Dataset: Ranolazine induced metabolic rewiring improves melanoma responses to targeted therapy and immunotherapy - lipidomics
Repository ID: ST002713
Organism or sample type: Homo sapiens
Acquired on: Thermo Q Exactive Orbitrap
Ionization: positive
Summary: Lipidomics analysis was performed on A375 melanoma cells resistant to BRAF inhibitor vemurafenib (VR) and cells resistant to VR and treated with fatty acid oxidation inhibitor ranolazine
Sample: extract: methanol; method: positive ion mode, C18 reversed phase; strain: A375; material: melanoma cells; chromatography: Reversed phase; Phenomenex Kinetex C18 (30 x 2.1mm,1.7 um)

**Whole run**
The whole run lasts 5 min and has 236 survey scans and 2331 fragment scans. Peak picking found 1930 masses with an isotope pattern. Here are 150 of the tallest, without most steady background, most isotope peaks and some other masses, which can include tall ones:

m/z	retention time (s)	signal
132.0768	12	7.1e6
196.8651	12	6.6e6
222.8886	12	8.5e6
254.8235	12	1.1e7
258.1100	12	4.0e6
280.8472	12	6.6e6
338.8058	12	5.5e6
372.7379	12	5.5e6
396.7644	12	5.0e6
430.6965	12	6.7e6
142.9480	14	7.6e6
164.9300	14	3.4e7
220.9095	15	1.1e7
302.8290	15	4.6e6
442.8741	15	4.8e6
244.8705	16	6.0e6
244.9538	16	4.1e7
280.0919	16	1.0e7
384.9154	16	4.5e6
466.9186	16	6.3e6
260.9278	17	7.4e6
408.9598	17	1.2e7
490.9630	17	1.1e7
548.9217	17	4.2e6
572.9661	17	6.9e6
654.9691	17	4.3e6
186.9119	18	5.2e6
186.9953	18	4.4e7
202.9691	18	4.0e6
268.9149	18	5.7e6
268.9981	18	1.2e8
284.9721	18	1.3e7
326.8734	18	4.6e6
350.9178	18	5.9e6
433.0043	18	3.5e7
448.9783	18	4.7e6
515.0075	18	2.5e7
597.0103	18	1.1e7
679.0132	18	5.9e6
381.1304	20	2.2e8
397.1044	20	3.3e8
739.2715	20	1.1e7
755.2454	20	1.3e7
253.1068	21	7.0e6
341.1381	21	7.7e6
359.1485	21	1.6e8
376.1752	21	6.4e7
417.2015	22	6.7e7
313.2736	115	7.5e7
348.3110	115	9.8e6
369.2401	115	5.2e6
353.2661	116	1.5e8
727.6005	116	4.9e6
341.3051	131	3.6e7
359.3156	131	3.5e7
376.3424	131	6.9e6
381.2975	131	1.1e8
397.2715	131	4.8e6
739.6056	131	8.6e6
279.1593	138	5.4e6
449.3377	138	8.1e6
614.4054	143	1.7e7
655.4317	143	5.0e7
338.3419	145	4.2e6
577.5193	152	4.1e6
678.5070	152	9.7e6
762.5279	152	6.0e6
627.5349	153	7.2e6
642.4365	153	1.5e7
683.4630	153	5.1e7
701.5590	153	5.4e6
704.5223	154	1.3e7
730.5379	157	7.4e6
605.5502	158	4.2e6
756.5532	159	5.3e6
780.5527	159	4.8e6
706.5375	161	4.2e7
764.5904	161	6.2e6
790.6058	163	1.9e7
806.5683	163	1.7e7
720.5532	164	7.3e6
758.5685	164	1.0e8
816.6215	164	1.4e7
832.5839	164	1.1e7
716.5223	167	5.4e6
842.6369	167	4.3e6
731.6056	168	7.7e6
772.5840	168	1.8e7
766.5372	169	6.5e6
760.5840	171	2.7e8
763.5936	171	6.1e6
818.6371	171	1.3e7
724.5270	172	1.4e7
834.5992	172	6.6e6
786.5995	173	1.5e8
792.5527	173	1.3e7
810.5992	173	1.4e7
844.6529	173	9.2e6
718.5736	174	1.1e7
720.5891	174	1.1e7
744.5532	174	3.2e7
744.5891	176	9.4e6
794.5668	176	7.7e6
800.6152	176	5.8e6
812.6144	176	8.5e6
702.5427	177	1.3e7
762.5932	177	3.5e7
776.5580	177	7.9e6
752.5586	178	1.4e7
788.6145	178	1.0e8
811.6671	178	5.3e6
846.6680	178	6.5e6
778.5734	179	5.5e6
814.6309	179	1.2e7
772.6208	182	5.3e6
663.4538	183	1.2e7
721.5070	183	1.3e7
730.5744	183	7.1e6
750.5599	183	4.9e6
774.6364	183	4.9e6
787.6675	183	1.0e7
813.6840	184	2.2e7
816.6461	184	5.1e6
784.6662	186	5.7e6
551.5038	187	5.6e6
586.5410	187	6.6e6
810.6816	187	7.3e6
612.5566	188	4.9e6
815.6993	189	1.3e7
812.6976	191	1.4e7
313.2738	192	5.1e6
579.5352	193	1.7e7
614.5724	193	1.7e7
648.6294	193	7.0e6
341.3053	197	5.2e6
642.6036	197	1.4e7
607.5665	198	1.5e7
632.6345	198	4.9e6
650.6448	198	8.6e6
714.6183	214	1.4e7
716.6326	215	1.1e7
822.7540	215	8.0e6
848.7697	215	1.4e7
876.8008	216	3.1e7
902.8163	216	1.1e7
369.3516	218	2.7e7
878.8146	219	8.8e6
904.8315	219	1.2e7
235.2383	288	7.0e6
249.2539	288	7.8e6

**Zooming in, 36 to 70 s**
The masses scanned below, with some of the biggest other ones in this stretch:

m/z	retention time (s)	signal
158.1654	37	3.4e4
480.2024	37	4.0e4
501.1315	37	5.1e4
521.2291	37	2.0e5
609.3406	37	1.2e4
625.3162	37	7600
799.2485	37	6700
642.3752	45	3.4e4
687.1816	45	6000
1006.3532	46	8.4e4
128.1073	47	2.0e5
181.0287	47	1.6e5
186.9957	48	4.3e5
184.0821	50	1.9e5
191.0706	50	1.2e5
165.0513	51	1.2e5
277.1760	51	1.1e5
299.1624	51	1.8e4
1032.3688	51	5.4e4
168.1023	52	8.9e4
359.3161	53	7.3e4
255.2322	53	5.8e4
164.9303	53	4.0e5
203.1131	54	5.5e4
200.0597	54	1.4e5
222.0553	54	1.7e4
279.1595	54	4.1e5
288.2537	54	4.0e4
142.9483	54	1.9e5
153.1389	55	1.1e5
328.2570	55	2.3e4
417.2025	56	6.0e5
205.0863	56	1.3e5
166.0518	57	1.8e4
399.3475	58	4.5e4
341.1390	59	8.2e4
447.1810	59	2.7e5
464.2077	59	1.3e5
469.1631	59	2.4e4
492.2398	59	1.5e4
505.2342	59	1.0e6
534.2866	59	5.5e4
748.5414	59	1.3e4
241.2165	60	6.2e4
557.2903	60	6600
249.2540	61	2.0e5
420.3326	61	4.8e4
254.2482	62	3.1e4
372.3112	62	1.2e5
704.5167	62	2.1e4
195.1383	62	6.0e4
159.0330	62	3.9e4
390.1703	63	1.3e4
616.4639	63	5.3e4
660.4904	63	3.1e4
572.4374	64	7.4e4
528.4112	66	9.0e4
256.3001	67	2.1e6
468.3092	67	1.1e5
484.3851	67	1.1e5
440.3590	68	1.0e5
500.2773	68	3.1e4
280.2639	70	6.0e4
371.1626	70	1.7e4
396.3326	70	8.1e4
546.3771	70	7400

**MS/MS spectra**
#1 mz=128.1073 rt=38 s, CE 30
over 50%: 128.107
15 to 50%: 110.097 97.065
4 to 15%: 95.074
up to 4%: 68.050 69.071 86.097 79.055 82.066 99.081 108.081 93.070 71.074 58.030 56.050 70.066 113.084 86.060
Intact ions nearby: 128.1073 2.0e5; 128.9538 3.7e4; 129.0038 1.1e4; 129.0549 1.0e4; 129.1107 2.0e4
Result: Ion C7H14NO+, likely [M+H]+ of C7H13NO; structure open.
Fragment ions: 68.050 = C4H6N+; 69.071 = C5H9+; 86.097 = C5H12N+; 97.065 = C6H9O+; 110.097 = C7H12N+; 128.107 = precursor
Structure candidates for C7H13NO [M+H]+, most likely first: 5-methyliminohexan-2-one, CN=C(C)CCC(C)=O: 0.21; none of these: 0.79

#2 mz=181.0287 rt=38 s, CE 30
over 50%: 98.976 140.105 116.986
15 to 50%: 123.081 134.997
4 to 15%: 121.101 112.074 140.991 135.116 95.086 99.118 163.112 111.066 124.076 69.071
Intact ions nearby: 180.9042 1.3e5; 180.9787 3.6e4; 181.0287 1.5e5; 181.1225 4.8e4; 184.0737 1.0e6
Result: Reads as calcium adduct ion (CaC6H9N2O2+). The spectrum may be mixed.

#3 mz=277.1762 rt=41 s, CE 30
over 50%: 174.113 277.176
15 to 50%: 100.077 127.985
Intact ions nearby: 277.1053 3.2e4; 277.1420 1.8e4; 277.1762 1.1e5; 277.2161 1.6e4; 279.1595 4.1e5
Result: Best ion formula, uncertain: C12H25N2O5+.
Fragment ions: 100.077 = C5H10NO+; 174.113 = C8H16NO3+; 277.176 = precursor

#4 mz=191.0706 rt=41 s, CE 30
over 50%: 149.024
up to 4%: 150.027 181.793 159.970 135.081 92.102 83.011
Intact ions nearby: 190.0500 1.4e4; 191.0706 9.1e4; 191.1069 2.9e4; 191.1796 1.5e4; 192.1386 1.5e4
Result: Ion formula C11H11O3+; adduct and structure open.
Fragment ions: 149.024 = C8H5O3+
Structure candidates for C11H12O4 [M+H-H2O]+, most likely first: 2-propoxycarbonylbenzoic acid, CCCOC(=O)c1ccccc1C(=O)O: 0.19; none of these: 0.81

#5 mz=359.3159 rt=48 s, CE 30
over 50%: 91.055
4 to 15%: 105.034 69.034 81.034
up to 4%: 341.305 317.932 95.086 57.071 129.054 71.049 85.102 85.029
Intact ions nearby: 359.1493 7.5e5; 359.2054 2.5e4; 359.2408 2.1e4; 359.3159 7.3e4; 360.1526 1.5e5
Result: Best ion formula, uncertain: C21H43O4+. Another ion of the same compound would help confirm this. The spectrum may be mixed.
Fragment ions: 69.034 = C4H5O+; 81.034 = C5H5O+; 91.055 = C7H7+

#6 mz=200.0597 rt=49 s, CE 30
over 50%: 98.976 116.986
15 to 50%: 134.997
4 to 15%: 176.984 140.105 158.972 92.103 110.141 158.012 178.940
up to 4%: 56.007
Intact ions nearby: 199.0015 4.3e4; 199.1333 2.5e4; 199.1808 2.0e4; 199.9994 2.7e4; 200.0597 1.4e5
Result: Reads as calcium adduct ion (CaC7H14NO3+).

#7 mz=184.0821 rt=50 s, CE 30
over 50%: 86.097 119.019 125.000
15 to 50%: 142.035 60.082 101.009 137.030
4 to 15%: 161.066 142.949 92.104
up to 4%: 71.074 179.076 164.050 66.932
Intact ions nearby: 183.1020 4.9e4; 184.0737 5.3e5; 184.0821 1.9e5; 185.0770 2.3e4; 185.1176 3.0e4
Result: No formula scored well. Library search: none. The spectrum may be mixed.

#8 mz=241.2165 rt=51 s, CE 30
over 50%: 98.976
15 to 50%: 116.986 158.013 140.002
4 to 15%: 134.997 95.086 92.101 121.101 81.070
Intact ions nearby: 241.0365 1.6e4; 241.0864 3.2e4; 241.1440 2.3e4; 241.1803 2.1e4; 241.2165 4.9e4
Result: Best ion formula, uncertain: C15H29O2+. This spectrum alone may not be enough to confirm it. Some main peaks are unassigned, so the spectrum may be mixed. The spectrum may be mixed.

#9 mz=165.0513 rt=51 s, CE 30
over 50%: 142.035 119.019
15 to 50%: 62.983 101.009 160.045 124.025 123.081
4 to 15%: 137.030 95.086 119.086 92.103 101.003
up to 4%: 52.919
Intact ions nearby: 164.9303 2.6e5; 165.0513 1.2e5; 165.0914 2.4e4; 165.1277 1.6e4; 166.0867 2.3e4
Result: Reads as magnesium adduct ion (MgC6H9N2O2+). The spectrum may be mixed.

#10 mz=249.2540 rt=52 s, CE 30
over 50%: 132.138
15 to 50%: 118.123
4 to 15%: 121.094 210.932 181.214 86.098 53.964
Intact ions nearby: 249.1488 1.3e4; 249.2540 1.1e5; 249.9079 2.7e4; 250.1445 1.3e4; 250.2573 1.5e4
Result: Small ions: 132.138 C7H18NO+, 118.123 C6H16NO+. No formula scored well. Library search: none.

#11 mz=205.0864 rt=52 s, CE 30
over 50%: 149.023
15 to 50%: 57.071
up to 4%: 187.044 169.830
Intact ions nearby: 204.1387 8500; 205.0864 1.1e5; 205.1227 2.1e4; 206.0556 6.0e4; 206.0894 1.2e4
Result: Best ion formula, uncertain: C12H13O3+.
Fragment ions: 57.071 = C4H9+; 149.023 = C8H5O3+

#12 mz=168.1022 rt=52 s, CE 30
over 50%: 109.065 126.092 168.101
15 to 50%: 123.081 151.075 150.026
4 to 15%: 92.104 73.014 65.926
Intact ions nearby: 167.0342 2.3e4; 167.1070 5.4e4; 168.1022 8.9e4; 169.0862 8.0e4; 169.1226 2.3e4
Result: Mass differences fit C2H2O to 126.092, CH3NO to 123.081. Tentative formulas, best first: C9H14NO2+ 0.84. The first would be C9H13NO2 as [M+H]+. If C9H14NO2+: peaks explained: 151.075 C9H11O2+, 126.092 C7H12NO+, 123.081 C8H11O+, 109.065 C7H9O+. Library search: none.

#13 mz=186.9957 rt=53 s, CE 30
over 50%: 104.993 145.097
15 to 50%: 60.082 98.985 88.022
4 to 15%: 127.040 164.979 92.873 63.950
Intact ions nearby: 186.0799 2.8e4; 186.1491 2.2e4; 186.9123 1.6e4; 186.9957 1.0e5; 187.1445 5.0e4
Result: No formula scored well. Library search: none. The spectrum may be mixed.

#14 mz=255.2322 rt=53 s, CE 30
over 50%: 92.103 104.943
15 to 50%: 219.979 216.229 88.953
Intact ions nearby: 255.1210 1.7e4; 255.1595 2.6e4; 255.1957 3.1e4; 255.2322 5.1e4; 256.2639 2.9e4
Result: Best ion formula, uncertain: C16H31O2+. Some main peaks are unassigned, so the spectrum may be mixed. The spectrum may be mixed.

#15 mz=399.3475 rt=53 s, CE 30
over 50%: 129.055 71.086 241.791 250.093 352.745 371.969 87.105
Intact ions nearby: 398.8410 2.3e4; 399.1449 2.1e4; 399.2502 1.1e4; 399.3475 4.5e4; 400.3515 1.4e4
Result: Ion C24H47O4+, likely [M+H]+ of C24H46O4; structure open. Some main peaks are unassigned, so the spectrum may be mixed. The spectrum may be mixed.

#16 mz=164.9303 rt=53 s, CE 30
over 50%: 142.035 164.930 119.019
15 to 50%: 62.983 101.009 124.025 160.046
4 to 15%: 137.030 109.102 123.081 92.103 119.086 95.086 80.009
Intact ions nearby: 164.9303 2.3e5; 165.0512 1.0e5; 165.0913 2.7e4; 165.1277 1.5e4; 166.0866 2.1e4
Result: No formula scored well. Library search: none.

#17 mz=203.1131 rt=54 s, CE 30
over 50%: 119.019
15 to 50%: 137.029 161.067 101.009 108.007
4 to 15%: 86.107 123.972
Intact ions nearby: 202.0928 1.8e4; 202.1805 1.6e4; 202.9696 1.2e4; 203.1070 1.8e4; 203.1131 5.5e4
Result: Reads as magnesium adduct ion (MgC8H19O4+). The spectrum may be mixed.

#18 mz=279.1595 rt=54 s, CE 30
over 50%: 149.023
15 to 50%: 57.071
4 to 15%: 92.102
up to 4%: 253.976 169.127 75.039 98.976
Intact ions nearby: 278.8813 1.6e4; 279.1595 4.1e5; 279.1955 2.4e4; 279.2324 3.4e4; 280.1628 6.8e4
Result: Tentatively MEHP, CCCCC(CC)COC(=O)c1ccccc1C(=O)O (C16H22O4, [M+H]+). Class: Benzene and substituted derivatives.
Fragment ions: 57.071 = C4H9+; 149.023 = C8H5O3+
Structure candidates for C16H22O4 [M+H]+, most likely first: MEHP, CCCCC(CC)COC(=O)c1ccccc1C(=O)O: 0.53; Dibutyl phthalate, CCCCOC(=O)c1ccccc1C(=O)OCCCC: 0.08; Octyl hydrogen phthalate, CCCCCCCCOC(=O)c1ccccc1C(=O)O: 0.06; Diisobutyl phthalate, CC(C)COC(=O)c1ccccc1C(=O)OCC(C)C: 0.04; none of these: 0.29

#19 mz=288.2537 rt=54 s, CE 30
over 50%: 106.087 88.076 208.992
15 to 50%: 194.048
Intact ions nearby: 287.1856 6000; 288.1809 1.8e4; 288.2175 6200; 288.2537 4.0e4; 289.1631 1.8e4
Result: [M+H]+ of C16H33NO3; a weak lead is Lauryl diethanolamide, CCCCCCCCCCCC(=O)N(CCO)CCO or something close to it.
Fragment ions: 88.076 = C4H10NO+; 106.087 = C4H12NO2+
Structure candidates for C16H33NO3 [M+H]+, most likely first: Lauryl diethanolamide, CCCCCCCCCCCC(=O)N(CCO)CCO: 0.48; none of these: 0.52

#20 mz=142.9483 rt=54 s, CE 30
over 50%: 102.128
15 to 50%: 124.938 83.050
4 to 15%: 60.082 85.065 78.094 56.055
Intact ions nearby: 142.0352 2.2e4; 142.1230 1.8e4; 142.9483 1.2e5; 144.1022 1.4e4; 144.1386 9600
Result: Mass differences fit H2O to 124.938. No formula scored well. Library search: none.

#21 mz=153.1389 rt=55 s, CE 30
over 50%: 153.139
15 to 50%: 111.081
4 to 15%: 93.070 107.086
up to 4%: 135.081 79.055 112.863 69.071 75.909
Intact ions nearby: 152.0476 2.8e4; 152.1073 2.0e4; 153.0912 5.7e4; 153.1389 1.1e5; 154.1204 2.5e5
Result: Best ion formula, uncertain: C9H17N2+. A better scan would help confirm this.

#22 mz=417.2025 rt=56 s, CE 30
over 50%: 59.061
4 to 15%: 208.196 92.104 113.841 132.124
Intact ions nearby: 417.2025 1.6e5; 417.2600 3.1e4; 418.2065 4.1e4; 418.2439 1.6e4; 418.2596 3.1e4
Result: Best ion formula, uncertain: C22H29N2O6+. Another ion of the same compound would help confirm this.
Fragment ions: 59.061 = C2H7N2+

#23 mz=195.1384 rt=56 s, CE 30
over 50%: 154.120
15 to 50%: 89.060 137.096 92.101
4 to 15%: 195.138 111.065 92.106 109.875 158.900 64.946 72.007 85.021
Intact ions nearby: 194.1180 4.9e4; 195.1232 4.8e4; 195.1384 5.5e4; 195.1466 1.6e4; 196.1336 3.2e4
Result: Ion formula C12H19O2+; adduct and structure open. A better scan would help confirm this. Some main peaks are unassigned, so the spectrum may be mixed. The spectrum may be mixed.

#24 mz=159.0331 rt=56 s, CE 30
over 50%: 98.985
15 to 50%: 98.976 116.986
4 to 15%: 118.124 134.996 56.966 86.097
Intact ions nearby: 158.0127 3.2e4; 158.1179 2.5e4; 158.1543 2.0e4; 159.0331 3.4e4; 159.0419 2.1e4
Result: Likely inorganic or metal-containing ion. The spectrum may be mixed.

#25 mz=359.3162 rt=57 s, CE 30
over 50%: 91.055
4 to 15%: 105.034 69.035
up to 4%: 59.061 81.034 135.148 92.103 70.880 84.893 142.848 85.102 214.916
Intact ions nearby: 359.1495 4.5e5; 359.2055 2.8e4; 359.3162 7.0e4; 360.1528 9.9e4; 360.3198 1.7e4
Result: Tentative formulas, best first: C21H43O4+ 0.90; C22H39N4+ 0.10. The first would be C21H42O4 as [M+H]+. If C21H43O4+: peaks explained: 91.055 C7H7+, 69.035 C4H5O+. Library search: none. The spectrum may be mixed.

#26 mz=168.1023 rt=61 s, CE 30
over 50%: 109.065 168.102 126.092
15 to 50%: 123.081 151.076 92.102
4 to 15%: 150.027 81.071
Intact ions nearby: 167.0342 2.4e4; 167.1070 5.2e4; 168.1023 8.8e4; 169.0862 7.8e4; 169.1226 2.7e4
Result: Ion C9H14NO2+, likely [M+H]+ of C9H13NO2; structure open.
Fragment ions: 81.071 = C6H9+; 109.065 = C7H9O+; 123.081 = C8H11O+; 126.092 = C7H12NO+; 151.076 = C9H11O2+; 168.102 = precursor
Structure candidates, most likely first: Azaspirodecanedione, O=C1CC2(CCCC2)CC(=O)N1 as [M+H]+: 0.48; p-Tolyl acetate, CC(=O)Oc1ccc(C)cc1 as [M+NH4]+: 0.12; o-Tolyl acetate, CC(=O)Oc1ccccc1C as [M+NH4]+: 0.04; none of these: 0.36

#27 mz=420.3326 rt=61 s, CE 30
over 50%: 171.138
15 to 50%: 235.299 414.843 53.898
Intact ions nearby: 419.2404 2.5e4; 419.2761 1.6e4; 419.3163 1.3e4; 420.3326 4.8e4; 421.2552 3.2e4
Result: [M+NH4]+ of C22H42O6; a weak lead is Triethylene glycol bis(2-ethylhexanoate), CCCCC(CC)C(=O)OCCOCCOCCOC(=O)C(CC)CCCC or something close to it.
Fragment ions: 171.138 = C10H19O2+
Structure candidates for C22H42O6 [M+NH4]+, most likely first: Triethylene glycol bis(2-ethylhexanoate), CCCCC(CC)C(=O)OCCOCCOCCOC(=O)C(CC)CCCC: 0.28; none of these: 0.72

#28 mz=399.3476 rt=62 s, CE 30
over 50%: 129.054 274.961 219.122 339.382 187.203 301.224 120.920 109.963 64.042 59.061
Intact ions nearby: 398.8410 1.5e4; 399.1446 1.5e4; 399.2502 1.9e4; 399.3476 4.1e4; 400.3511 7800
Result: Best ion formula, uncertain: C24H47O4+. A better scan would help confirm this. Some main peaks are unassigned, so the spectrum may be mixed. The spectrum may be mixed.

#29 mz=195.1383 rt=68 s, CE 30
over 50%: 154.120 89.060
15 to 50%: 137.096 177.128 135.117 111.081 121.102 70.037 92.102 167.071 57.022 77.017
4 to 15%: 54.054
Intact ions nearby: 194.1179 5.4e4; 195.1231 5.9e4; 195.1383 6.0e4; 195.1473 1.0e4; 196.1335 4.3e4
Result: Ion C12H19O2+, likely [M+H]+ of C12H18O2; structure open. The spectrum may be mixed.
Fragment ions: 111.081 = C7H11O+; 121.102 = C9H13+; 135.117 = C10H15+; 137.096 = C9H13O+; 177.128 = C12H17O+
Structure candidates for C12H18O2 [M+H]+, most likely first: C=C(C)C1CC=C(C)C(OC(C)=O)C1: 0.10; none of these: 0.90

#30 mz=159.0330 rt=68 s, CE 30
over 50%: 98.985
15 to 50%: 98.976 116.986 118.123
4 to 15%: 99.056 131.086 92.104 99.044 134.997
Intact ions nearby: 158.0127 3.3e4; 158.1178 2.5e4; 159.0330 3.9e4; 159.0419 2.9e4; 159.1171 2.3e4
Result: Likely inorganic or metal-containing ion. The spectrum may be mixed.

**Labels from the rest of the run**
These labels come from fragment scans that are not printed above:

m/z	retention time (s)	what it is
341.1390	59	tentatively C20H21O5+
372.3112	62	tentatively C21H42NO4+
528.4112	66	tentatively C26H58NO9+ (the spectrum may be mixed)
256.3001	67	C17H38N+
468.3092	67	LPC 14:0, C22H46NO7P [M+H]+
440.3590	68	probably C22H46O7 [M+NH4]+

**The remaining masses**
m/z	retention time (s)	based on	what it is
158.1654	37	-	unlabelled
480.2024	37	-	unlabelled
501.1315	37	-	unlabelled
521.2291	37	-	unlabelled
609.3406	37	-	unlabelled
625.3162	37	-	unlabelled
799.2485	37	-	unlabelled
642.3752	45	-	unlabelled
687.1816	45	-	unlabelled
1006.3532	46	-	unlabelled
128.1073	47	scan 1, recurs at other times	probably C7H13NO [M+H]+ (perhaps background, or a peak's tail)
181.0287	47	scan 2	probably a calcium adduct ion
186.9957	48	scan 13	unlabelled
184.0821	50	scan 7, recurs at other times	unlabelled (perhaps background, or a peak's tail)
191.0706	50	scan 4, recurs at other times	C11H11O3+ (perhaps background, or a peak's tail)
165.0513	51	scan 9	probably a magnesium adduct ion
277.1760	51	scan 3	tentatively C12H25N2O5+
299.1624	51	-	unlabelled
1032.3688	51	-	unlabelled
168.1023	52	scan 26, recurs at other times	probably C9H13NO2 [M+H]+ (perhaps background, or a peak's tail)
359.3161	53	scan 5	tentatively C21H43O4+ (the spectrum may be mixed)
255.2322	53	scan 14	tentatively C16H31O2+ (the spectrum may be mixed)
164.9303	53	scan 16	unlabelled
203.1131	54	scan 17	probably a magnesium adduct ion
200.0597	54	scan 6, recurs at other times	probably a calcium adduct ion (perhaps background, or a peak's tail)
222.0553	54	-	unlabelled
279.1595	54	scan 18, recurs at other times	tentatively MEHP, C16H22O4 [M+H]+, usually a lab contaminant (perhaps background, or a peak's tail)
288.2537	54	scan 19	tentatively Lauryl diethanolamide or an isomer, C16H33NO3 [M+H]+, usually a lab contaminant
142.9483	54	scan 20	unlabelled
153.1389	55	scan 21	tentatively C9H17N2+
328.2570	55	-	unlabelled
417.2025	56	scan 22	tentatively C22H29N2O6+
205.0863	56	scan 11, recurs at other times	tentatively C12H13O3+ (perhaps background, or a peak's tail)
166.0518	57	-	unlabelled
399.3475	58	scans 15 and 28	probably C24H46O4 [M+H]+ (the spectrum may be mixed)
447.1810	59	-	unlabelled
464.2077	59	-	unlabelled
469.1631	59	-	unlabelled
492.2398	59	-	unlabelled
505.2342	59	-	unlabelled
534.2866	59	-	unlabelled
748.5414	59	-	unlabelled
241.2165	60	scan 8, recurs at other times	tentatively C15H29O2+ (the spectrum may be mixed) (perhaps background, or a peak's tail)
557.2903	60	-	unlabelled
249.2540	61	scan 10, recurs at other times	unlabelled (perhaps background, or a peak's tail)
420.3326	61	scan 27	tentatively Triethylene glycol bis(2-ethylhexanoate) or an isomer, C22H42O6 [M+NH4]+, usually a lab contaminant
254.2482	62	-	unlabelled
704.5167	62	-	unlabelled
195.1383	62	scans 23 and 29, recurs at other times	probably C12H18O2 [M+H]+ (the spectrum may be mixed) (perhaps background, or a peak's tail)
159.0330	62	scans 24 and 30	probably an inorganic or metal-containing ion
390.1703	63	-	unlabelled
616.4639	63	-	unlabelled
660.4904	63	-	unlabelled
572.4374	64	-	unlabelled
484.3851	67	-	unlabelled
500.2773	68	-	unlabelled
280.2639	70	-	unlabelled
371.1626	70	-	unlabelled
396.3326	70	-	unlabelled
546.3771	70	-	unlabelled